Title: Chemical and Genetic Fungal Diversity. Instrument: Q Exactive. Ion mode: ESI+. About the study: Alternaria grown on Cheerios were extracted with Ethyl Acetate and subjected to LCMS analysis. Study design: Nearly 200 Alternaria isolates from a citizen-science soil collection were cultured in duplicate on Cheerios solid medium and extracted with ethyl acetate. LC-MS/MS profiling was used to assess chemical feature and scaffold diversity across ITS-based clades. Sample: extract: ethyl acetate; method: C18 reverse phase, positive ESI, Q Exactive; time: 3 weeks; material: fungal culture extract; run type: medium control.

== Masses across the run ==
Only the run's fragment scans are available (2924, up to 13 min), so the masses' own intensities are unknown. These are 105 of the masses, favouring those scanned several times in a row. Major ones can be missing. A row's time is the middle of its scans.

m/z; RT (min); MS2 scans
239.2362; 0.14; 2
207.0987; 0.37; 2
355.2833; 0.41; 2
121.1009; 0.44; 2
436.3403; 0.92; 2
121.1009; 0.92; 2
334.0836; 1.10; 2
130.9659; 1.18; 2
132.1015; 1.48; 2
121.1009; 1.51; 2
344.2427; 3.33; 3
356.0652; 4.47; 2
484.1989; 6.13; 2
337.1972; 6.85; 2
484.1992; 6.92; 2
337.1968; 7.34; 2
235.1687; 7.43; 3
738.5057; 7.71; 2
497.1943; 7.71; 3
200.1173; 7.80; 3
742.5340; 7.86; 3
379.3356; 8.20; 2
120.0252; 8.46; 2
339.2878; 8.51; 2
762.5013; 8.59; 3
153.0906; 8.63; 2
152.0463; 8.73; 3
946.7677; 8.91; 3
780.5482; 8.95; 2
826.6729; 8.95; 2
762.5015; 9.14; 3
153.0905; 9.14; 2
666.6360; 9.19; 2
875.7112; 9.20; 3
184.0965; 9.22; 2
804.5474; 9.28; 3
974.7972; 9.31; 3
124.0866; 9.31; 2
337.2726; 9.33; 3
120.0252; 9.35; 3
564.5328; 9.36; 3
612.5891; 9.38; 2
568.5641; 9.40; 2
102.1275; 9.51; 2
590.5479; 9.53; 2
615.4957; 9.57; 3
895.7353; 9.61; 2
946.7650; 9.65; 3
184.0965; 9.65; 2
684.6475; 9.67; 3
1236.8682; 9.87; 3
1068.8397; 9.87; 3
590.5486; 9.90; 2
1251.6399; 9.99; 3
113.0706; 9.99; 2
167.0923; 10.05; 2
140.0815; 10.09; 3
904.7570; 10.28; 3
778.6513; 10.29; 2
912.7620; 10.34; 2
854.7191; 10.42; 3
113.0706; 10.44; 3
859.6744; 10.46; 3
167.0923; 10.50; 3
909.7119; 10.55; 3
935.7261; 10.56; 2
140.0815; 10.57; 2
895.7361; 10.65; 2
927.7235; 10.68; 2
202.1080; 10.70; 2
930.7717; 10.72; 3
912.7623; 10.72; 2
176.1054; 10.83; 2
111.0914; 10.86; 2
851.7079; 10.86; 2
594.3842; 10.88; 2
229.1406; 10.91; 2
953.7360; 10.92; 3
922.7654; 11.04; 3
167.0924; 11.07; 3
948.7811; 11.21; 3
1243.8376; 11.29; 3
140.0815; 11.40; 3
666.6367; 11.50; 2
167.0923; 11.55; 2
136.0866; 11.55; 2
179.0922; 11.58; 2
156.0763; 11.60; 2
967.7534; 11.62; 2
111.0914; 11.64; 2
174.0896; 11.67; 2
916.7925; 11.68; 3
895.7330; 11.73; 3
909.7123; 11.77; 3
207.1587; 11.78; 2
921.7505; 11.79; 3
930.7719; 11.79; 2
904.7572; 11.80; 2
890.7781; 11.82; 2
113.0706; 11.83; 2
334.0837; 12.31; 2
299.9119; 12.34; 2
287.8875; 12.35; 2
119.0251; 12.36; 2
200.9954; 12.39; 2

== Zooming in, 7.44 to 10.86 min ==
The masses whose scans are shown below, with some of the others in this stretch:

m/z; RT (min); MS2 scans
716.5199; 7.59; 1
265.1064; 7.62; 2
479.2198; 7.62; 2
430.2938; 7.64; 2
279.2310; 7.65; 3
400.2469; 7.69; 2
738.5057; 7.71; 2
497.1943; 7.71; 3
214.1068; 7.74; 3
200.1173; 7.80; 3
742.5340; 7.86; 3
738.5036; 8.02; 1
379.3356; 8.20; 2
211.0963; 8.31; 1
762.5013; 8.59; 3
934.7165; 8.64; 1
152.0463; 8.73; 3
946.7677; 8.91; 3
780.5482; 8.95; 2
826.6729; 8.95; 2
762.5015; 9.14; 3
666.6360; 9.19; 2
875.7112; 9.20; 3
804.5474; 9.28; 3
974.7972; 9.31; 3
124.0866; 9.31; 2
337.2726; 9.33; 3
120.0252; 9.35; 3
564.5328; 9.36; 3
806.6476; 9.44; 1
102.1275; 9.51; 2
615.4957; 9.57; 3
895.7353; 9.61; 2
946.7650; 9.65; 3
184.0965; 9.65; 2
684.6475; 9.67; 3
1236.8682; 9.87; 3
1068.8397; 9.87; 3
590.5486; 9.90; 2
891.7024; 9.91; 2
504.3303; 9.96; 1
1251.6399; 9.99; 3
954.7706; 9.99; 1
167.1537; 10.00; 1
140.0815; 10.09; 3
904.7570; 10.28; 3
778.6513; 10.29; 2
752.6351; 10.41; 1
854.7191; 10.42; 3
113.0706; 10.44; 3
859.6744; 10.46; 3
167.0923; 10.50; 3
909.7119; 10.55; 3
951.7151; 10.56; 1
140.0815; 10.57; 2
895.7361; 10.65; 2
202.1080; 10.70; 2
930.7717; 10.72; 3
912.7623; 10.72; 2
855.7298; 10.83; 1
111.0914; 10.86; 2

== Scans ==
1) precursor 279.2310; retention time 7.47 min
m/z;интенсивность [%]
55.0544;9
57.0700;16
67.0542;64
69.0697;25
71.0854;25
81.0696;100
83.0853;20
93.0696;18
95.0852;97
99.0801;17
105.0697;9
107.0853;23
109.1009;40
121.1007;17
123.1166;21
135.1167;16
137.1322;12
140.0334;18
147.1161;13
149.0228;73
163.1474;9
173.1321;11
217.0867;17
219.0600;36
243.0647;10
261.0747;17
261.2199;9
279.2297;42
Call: Ion formula C18H31O2+; adduct and structure open.
Fragment ions: 55.0544 = C4H7+; 57.0700 = C4H9+; 67.0542 = C5H7+; 69.0697 = C5H9+; 71.0854 = C5H11+; 81.0696 = C6H9+ (C12H22O2 lost); 83.0853 = C6H11+ (C12H20O2 lost); 93.0696 = C7H9+ (C11H22O2 lost); 95.0852 = C7H11+ (C11H20O2 lost); 99.0801 = C6H11O+ (C12H20O lost); 105.0697 = C8H9+ (C10H22O2 lost); 107.0853 = C8H11+ (C10H20O2 lost); 109.1009 = C8H13+ (C10H18O2 lost); 121.1007 = C9H13+ (C9H18O2 lost); 123.1166 = C9H15+ (C9H16O2 lost); 135.1167 = C10H15+ (C8H16O2 lost); 137.1322 = C10H17+ (C8H14O2 lost); 147.1161 = C11H15+ (C7H16O2 lost); 163.1474 = C12H19+ (C6H12O2 lost); 261.2199 = C18H29O+ (H2O lost); 279.2297 = C18H31O2+ precursor

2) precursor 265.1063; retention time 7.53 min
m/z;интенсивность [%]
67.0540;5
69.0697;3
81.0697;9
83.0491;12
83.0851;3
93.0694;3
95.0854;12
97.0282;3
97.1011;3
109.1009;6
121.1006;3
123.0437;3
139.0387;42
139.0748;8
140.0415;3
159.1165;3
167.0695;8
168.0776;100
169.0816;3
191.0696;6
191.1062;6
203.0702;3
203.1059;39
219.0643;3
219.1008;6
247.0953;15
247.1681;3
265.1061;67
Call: Ion formula C14H17O5+; adduct and structure open.
Fragment ions: 67.0540 = C5H7+ (C9H10O5 lost); 81.0697 = C6H9+ (C8H8O5 lost); 83.0491 = C5H7O+ (C9H10O4 lost); 95.0854 = C7H11+ (C7H6O5 lost); 109.1009 = C8H13+ (C6H4O5 lost); 139.0387 = C7H7O3+ (C7H10O2 lost); 139.0748 = C8H11O2+ (C6H6O3 lost); 167.0695 = C9H11O3+ (C5H6O2 lost); 168.0776 = C9H12O3+•; 191.0696 = C11H11O3+ (C3H6O2 lost); 191.1062 = C12H15O2+ (C2H2O3 lost); 203.1059 = C13H15O2+ (CH2O3 lost); 219.1008 = C13H15O3+ (CH2O2 lost); 247.0953 = C14H15O4+ (H2O lost); 265.1061 = C14H17O5+ precursor

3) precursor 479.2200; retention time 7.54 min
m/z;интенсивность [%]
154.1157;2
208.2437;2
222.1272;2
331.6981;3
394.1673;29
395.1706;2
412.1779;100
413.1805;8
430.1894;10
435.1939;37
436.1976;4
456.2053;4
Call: Candidate ion formulas, none certain: C24H35N2O6S+, score 0.17. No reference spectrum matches.

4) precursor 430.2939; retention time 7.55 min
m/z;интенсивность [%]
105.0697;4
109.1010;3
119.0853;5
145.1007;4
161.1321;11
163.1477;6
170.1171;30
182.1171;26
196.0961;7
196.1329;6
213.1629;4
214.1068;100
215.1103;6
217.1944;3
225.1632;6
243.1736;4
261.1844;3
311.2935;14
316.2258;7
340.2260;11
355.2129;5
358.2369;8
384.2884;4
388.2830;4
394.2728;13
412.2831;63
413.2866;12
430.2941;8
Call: C26H39NO4, [M+H]+, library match (level 2). SMILES CCC(C)c1c(O)c(C(=O)C2C3C(C)CC(C)CC3C=CC2C2(C)OC2C)c(O)n1C.
Fragment ions: 105.0697 = C8H9+; 109.1010 = C8H13+; 119.0853 = C9H11+; 145.1007 = C11H13+; 161.1321 = C12H17+; 163.1477 = C12H19+; 170.1171 = C9H16NO2+ from *c1c(O)c(C(C)CC)n(C)c1O; 182.1171 = C10H16NO2+; 196.0961 = C10H14NO3+ from *C(=O)c1c(O)c(C(C)CC)n(C)c1O; 196.1329 = C11H18NO2+; 213.1629 = C16H21+; 214.1068 = C10H16NO4+; 217.1944 = C16H25+; 225.1632 = C17H21+; 243.1736 = C17H23O+ (C9H17NO3 lost); 261.1844 = C17H25O2+ from *C(=O)C1C2C(C)CC(C)CC2C=CC1C1(C)OC1C; 316.2258 = C20H30NO2+ (C6H10O2 lost); 340.2260 = C22H30NO2+ (C4H10O2 lost); 358.2369 = C22H32NO3+ from *C1C=CC2CC(C)CC(C)C2C1C(=O)c1c(O)c(C(C)CC)n(C)c1O; 384.2884 = C25H38NO2+ (CH2O2 lost); 388.2830 = C24H38NO3+ (C2H2O lost); 394.2728 = C26H36NO2+ (2 H2O lost); 412.2831 = C26H38NO3+ (H2O lost); 430.2941 = C26H40NO4+ precursor

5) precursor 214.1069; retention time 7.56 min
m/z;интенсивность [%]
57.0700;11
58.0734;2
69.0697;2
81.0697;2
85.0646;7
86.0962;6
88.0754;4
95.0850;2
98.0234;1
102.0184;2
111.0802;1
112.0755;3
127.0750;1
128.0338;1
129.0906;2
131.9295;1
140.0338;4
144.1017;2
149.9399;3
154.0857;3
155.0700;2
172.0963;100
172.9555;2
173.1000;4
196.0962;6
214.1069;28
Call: Ion formula C10H16NO4+; adduct and structure open.
Fragment ions: 57.0700 = C4H9+ (C6H7NO4 lost); 85.0646 = C5H9O+ (C5H7NO3 lost); 86.0962 = C5H12N+ (C5H4O4 lost); 172.0963 = C8H14NO3+ (C2H2O lost); 196.0962 = C10H14NO3+ (H2O lost); 214.1069 = C10H16NO4+ precursor

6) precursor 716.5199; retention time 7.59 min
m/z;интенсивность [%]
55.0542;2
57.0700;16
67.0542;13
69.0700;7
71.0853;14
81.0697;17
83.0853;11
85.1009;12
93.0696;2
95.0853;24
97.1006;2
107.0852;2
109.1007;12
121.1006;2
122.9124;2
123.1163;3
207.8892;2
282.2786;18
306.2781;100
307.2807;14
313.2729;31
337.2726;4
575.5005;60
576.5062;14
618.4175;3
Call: phosphatidylethanolamine; PE 34:2; C39H74NO8P; [M+H]+.
Fragment ions: 57.0700 = C4H9+; 67.0542 = C5H7+; 69.0700 = C5H9+; 71.0853 = C5H11+; 81.0697 = C6H9+; 83.0853 = C6H11+; 85.1009 = C6H13+; 95.0853 = C7H11+; 109.1007 = C8H13+; 282.2786 = C18H36NO+; 306.2781 = C20H36NO+; 313.2729 = C19H37O3+; 575.5005 = C37H67O4+ (C2H8NO4P lost)

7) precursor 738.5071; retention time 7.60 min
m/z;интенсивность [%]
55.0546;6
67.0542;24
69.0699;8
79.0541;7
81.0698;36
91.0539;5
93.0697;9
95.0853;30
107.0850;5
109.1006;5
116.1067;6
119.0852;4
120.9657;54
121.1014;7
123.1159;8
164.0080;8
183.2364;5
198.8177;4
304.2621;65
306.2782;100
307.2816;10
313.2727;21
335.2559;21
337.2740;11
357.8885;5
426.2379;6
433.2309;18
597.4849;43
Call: Fragments are those of a phosphatidylethanolamine. Mass fits PE 36:5, C41H72NO8P, as [M+H]+.
Fragment ions: 55.0546 = C4H7+; 67.0542 = C5H7+; 69.0699 = C5H9+; 79.0541 = C6H7+; 81.0698 = C6H9+; 91.0539 = C7H7+; 93.0697 = C7H9+; 95.0853 = C7H11+; 107.0850 = C8H11+; 109.1006 = C8H13+; 116.1067 = C6H14NO+; 119.0852 = C9H11+; 121.1014 = C9H13+; 123.1159 = C9H15+; 304.2621 = C20H34NO+; 306.2782 = C20H36NO+; 313.2727 = C19H37O3+; 335.2559 = C21H35O3+; 337.2740 = C21H37O3+; 426.2379 = C22H37NO5P+; 597.4849 = C39H65O4+ (C2H8NO4P lost)

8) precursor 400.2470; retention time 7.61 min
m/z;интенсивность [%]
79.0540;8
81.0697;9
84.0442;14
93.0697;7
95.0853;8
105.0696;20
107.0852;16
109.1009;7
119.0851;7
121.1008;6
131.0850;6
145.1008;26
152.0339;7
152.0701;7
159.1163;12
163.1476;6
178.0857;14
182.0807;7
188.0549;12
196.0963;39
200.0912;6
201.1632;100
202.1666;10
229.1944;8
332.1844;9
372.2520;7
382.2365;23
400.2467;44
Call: C24H33NO4, [M+H]+: Altersetin or an isomer (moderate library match). CC=CC=CC1C=CC2CC(C)CCC2C1(C)C(O)=C1C(=O)C(C(C)O)N=C1O Could also be CC=CC=CC1C=CC2CC(C)CCC2C1(C)C(=O)c1c(O)[nH]c(C(C)O)c1O.
Fragment ions: 79.0540 = C6H7+; 81.0697 = C6H9+; 84.0442 = C4H6NO+; 93.0697 = C7H9+; 95.0853 = C7H11+; 105.0696 = C8H9+; 107.0852 = C8H11+; 109.1009 = C8H13+; 119.0851 = C9H11+; 121.1008 = C9H13+; 131.0850 = C10H11+; 145.1008 = C11H13+; 152.0339 = C7H6NO3+; 152.0701 = C8H10NO2+; 159.1163 = C12H15+; 163.1476 = C12H19+; 178.0857 = C10H12NO2+; 182.0807 = C9H12NO3+; 196.0963 = C10H14NO3+; 201.1632 = C15H21+ (C9H13NO4 lost); 332.1844 = C19H26NO4+ (C5H8 lost); 382.2365 = C24H32NO3+ (H2O lost); 400.2467 = C24H34NO4+ precursor

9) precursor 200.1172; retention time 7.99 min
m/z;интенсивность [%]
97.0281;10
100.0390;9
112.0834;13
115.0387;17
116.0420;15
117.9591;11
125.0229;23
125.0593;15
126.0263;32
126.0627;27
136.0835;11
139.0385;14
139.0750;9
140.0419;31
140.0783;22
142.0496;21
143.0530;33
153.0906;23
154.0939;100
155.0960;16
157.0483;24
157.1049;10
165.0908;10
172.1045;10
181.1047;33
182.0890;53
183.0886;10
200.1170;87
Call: Fragments with one fitting formula: 142.0496 C6H8NO3+. No confident formula. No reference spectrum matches.

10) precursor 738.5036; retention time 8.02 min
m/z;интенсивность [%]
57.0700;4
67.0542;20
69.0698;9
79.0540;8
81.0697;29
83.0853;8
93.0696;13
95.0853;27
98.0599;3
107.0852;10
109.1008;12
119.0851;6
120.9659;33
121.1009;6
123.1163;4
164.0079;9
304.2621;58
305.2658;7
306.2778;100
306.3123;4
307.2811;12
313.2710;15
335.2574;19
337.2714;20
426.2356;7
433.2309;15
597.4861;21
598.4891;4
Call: A weak lead: PE 34:2, C39H74NO8P, [M+Na]+.
Fragment ions: 57.0700 = C4H9+; 67.0542 = C5H7+; 69.0698 = C5H9+; 79.0540 = C6H7+; 81.0697 = C6H9+; 83.0853 = C6H11+; 93.0696 = C7H9+; 95.0853 = C7H11+; 107.0852 = C8H11+; 109.1008 = C8H13+; 119.0851 = C9H11+; 121.1009 = C9H13+; 164.0079 = C2H8NNaO4P+; 304.2621 = C20H34NO+; 306.2778 = C20H36NO+; 335.2574 = C21H35O3+; 337.2714 = C19H38NaO3+; 426.2356 = C20H38NNaO5P+; 433.2309 = C19H39NaO7P+

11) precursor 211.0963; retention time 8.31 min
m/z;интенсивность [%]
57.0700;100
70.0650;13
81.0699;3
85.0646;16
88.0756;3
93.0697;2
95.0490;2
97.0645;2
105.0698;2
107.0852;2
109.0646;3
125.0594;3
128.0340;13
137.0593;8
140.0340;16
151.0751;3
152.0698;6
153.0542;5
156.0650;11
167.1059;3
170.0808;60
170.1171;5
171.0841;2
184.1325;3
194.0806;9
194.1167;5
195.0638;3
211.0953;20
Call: Fragments with one fitting formula: 170.0808 C8H12NO3+, 156.0650 C7H10NO3+, 153.0542 C8H9O3+, 152.0698 C8H10NO2+, 140.0340 C6H6NO3+, 85.0646 C5H9O+, 70.0650 C4H8N+, 57.0700 C4H9+. No confident formula. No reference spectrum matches.

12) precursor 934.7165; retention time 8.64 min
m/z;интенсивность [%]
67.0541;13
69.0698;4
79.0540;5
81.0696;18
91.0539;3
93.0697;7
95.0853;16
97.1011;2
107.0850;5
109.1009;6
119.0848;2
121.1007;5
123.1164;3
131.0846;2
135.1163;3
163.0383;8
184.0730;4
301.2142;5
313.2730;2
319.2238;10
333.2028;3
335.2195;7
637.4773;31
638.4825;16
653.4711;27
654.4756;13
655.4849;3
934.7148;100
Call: Tentative composition C51H100NO13+.
Fragment ions: 67.0541 = C5H7+; 69.0698 = C5H9+; 79.0540 = C6H7+; 81.0696 = C6H9+; 91.0539 = C7H7+; 93.0697 = C7H9+; 95.0853 = C7H11+; 97.1011 = C7H13+; 107.0850 = C8H11+; 109.1009 = C8H13+; 119.0848 = C9H11+; 121.1007 = C9H13+; 123.1164 = C9H15+; 131.0846 = C10H11+; 135.1163 = C10H15+; 163.0383 = C9H7O3+; 313.2730 = C19H37O3+; 335.2195 = C20H31O4+; 638.4825 = C33H68NO10+; 934.7148 = C51H100NO13+ precursor

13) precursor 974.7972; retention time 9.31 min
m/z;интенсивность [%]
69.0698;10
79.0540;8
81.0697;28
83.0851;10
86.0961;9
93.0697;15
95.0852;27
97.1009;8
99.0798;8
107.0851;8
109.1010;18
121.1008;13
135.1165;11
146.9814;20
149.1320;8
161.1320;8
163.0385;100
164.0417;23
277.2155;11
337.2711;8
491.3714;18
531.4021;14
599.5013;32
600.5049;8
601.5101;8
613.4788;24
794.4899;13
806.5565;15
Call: Fragments with one fitting formula: 161.1320 C12H17+, 149.1320 C11H17+, 135.1165 C10H15+, 121.1008 C9H13+, 109.1010 C8H13+, 107.0851 C8H11+, 99.0798 C6H11O+, 97.1009 C7H13+, 95.0852 C7H11+, 93.0697 C7H9+, 86.0961 C5H12N+, 83.0851 C6H11+, 81.0697 C6H9+, 79.0540 C6H7+, 69.0698 C5H9+. No confident formula. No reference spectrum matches.

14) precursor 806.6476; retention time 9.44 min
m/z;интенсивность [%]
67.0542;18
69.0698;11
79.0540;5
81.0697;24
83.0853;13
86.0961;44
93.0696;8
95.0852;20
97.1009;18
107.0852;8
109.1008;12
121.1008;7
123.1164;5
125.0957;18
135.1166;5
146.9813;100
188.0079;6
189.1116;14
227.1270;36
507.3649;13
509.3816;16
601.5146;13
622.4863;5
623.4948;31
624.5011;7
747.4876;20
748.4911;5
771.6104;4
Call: Tentative composition C48H88NO8+. This spectrum alone may not be enough to confirm it.
Fragment ions: 67.0542 = C5H7+; 69.0698 = C5H9+; 79.0540 = C6H7+; 81.0697 = C6H9+; 83.0853 = C6H11+; 93.0696 = C7H9+; 95.0852 = C7H11+; 97.1009 = C7H13+; 107.0852 = C8H11+; 109.1008 = C8H13+; 121.1008 = C9H13+; 123.1164 = C9H15+; 125.0957 = C8H13O+; 135.1166 = C10H15+; 189.1116 = C9H17O4+; 227.1270 = C12H19O4+; 507.3649 = C30H51O6+; 509.3816 = C30H53O6+; 771.6104 = C48H83O7+ (H2O + NH3 lost)

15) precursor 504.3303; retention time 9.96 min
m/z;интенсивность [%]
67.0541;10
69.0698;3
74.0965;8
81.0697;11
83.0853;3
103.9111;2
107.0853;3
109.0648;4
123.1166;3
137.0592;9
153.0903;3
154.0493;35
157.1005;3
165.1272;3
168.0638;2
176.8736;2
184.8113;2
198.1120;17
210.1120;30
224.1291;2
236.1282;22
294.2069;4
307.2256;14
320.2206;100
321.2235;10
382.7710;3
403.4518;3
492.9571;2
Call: C29H46NO6+; most likely C29H45NO6 as [M+H]+. No structure assigned.
Fragment ions: 67.0541 = C5H7+; 74.0965 = C4H12N+; 81.0697 = C6H9+; 137.0592 = C8H9O2+; 154.0493 = C7H8NO3+; 198.1120 = C10H16NO3+; 210.1120 = C11H16NO3+; 236.1282 = C13H18NO3+; 307.2256 = C19H31O3+ (C10H15NO3 lost); 320.2206 = C19H30NO3+ (C10H16O3 lost)

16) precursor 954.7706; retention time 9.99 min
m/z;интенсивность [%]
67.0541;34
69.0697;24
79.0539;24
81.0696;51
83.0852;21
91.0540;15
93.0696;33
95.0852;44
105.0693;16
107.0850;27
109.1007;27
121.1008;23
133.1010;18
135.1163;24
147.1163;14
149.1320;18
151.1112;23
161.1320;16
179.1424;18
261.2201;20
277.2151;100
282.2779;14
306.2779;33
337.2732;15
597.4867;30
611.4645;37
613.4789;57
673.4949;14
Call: Tentative composition C57H105NNaO8+. Another ion of the same compound would help confirm this.
Fragment ions: 67.0541 = C5H7+; 69.0697 = C5H9+; 79.0539 = C6H7+; 81.0696 = C6H9+; 83.0852 = C6H11+; 91.0540 = C7H7+; 93.0696 = C7H9+; 95.0852 = C7H11+; 105.0693 = C8H9+; 107.0850 = C8H11+; 109.1007 = C8H13+; 121.1008 = C9H13+; 133.1010 = C10H13+; 135.1163 = C10H15+; 147.1163 = C11H15+; 149.1320 = C11H17+; 151.1112 = C10H15O+; 161.1320 = C12H17+; 179.1424 = C12H19O+; 261.2201 = C18H29O+; 277.2151 = C18H29O2+; 282.2779 = C18H36NO+; 306.2779 = C20H36NO+; 337.2732 = C21H37O3+; 597.4867 = C39H65O4+; 611.4645 = C37H64NaO5+

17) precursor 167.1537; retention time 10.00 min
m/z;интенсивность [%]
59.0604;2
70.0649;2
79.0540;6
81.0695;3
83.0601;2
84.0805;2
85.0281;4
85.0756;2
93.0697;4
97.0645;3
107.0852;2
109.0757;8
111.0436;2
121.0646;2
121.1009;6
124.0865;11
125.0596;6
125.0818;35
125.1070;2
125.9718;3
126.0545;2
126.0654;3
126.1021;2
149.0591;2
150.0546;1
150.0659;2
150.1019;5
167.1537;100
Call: Tentative composition C10H19N2+. This spectrum alone may not be enough to confirm it.

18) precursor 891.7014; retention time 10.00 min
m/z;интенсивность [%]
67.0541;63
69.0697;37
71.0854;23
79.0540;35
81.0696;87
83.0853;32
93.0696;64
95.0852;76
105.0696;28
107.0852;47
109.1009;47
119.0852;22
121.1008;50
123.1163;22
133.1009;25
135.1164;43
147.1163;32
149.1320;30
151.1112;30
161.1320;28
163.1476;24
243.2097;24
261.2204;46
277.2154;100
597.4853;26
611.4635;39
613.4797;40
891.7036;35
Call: Tentative composition C55H96NaO7+. Another ion of the same compound would help confirm this.
Fragment ions: 67.0541 = C5H7+; 69.0697 = C5H9+; 71.0854 = C5H11+; 79.0540 = C6H7+; 81.0696 = C6H9+; 83.0853 = C6H11+; 93.0696 = C7H9+; 95.0852 = C7H11+; 105.0696 = C8H9+; 107.0852 = C8H11+; 109.1009 = C8H13+; 119.0852 = C9H11+; 121.1008 = C9H13+; 123.1163 = C9H15+; 133.1009 = C10H13+; 135.1164 = C10H15+; 147.1163 = C11H15+; 149.1320 = C11H17+; 151.1112 = C10H15O+; 161.1320 = C12H17+; 163.1476 = C12H19+; 243.2097 = C18H27+; 261.2204 = C18H29O+; 277.2154 = C18H29O2+; 891.7036 = C55H96NaO7+ precursor

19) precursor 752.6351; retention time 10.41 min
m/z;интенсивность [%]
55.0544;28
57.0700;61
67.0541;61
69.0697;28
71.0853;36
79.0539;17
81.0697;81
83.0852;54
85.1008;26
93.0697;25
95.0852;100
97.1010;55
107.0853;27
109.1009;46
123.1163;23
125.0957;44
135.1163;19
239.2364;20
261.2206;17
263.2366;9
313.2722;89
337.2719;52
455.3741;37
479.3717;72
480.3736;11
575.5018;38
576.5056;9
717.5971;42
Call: Tentative composition C45H86NO7+.
Fragment ions: 55.0544 = C4H7+; 57.0700 = C4H9+; 67.0541 = C5H7+; 69.0697 = C5H9+; 71.0853 = C5H11+; 79.0539 = C6H7+; 81.0697 = C6H9+; 83.0852 = C6H11+; 85.1008 = C6H13+; 93.0697 = C7H9+; 95.0852 = C7H11+; 97.1010 = C7H13+; 107.0853 = C8H11+; 109.1009 = C8H13+; 123.1163 = C9H15+; 125.0957 = C8H13O+; 135.1163 = C10H15+; 239.2364 = C16H31O+; 261.2206 = C18H29O+; 263.2366 = C18H31O+; 313.2722 = C19H37O3+; 337.2719 = C21H37O3+; 479.3717 = C29H51O5+; 575.5018 = C37H67O4+ (C8H19NO3 lost)

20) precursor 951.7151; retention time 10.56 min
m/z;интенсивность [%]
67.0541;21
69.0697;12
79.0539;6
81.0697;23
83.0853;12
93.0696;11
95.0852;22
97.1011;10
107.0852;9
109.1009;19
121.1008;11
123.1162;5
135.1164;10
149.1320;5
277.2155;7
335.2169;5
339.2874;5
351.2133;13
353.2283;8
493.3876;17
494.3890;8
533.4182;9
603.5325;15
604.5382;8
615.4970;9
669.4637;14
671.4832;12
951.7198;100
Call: Fragments with one fitting formula: 149.1320 C11H17+, 135.1164 C10H15+, 123.1162 C9H15+, 121.1008 C9H13+, 109.1009 C8H13+, 107.0852 C8H11+, 97.1011 C7H13+, 95.0852 C7H11+, 93.0696 C7H9+, 83.0853 C6H11+, 81.0697 C6H9+, 79.0539 C6H7+, 69.0697 C5H9+, 67.0541 C5H7+. No confident formula. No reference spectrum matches.

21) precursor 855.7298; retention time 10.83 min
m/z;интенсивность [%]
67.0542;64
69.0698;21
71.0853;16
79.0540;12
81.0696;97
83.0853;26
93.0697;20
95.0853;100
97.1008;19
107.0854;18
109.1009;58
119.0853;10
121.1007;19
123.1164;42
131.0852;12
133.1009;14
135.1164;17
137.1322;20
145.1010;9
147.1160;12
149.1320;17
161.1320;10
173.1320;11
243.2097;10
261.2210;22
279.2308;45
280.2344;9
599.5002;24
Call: Tentative composition C53H98NaO6+.

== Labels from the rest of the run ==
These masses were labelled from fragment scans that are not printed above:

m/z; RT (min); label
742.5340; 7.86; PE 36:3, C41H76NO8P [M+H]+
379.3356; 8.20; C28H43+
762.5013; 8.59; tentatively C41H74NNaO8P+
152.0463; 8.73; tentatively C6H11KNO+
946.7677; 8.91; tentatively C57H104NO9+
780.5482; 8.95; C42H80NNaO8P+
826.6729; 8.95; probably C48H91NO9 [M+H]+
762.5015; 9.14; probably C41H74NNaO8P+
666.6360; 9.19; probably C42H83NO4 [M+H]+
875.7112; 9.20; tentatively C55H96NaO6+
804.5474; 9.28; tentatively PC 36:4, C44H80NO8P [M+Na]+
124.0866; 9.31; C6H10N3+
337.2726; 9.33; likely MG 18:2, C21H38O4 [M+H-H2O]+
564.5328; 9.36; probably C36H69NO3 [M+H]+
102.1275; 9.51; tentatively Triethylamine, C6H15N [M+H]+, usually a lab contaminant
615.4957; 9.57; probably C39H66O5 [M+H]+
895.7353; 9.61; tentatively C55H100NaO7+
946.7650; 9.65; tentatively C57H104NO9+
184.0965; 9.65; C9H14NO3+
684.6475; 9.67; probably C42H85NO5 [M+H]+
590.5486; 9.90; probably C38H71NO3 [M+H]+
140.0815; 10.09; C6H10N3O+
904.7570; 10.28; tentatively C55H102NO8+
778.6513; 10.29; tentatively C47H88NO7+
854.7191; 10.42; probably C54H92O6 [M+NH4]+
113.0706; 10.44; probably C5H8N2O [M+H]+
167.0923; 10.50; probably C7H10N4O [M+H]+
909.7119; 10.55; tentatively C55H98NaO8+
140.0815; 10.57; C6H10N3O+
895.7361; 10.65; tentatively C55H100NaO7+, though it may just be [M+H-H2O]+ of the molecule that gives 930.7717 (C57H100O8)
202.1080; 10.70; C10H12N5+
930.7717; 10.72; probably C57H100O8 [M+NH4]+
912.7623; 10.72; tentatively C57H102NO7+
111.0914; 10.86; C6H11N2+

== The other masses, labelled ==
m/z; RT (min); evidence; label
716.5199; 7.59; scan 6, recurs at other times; PE 34:2, C39H74NO8P [M+H]+ (perhaps background, or a peak's tail)
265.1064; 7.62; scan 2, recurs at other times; C14H17O5+ (perhaps background, or a peak's tail)
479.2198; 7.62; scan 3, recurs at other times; unknown (perhaps background, or a peak's tail)
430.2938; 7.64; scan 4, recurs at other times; putatively CCC(C)c1c(O)c(C(=O)C2C3C(C)CC(C)CC3C=CC2C2(C)OC2C)c(O)n1C, C26H39NO4 [M+H]+ (perhaps background, or a peak's tail)
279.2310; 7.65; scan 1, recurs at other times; C18H31O2+ (perhaps background, or a peak's tail)
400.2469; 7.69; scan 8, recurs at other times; tentatively Altersetin or an isomer, C24H33NO4 [M+H]+ (perhaps background, or a peak's tail)
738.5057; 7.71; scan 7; PE 36:5, C41H72NO8P [M+H]+
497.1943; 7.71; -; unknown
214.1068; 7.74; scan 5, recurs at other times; C10H16NO4+ (perhaps background, or a peak's tail)
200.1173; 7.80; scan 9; unknown
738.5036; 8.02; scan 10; tentatively PE 34:2, C39H74NO8P [M+Na]+
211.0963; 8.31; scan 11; unknown
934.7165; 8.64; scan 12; tentatively C51H100NO13+
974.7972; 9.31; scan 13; unknown
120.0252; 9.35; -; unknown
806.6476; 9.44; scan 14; tentatively C48H88NO8+
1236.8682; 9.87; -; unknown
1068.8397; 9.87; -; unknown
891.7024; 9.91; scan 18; tentatively C55H96NaO7+
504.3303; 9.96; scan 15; probably C29H45NO6 [M+H]+
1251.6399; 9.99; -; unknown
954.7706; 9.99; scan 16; tentatively C57H105NNaO8+
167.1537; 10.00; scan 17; tentatively C10H19N2+
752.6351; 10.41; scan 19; tentatively C45H86NO7+
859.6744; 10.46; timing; probably [M+Na]+ of the molecule that gives 854.7191 (C54H92O6)
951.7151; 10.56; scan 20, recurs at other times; unknown (perhaps background, or a peak's tail)
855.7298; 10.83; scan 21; perhaps an isotope peak of C53H98NaO6+

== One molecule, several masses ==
- At 10.42 min, 2 masses probably come from one molecule, C54H92O6: 854.7191 [M+NH4]+ and 859.6744 [M+Na]+.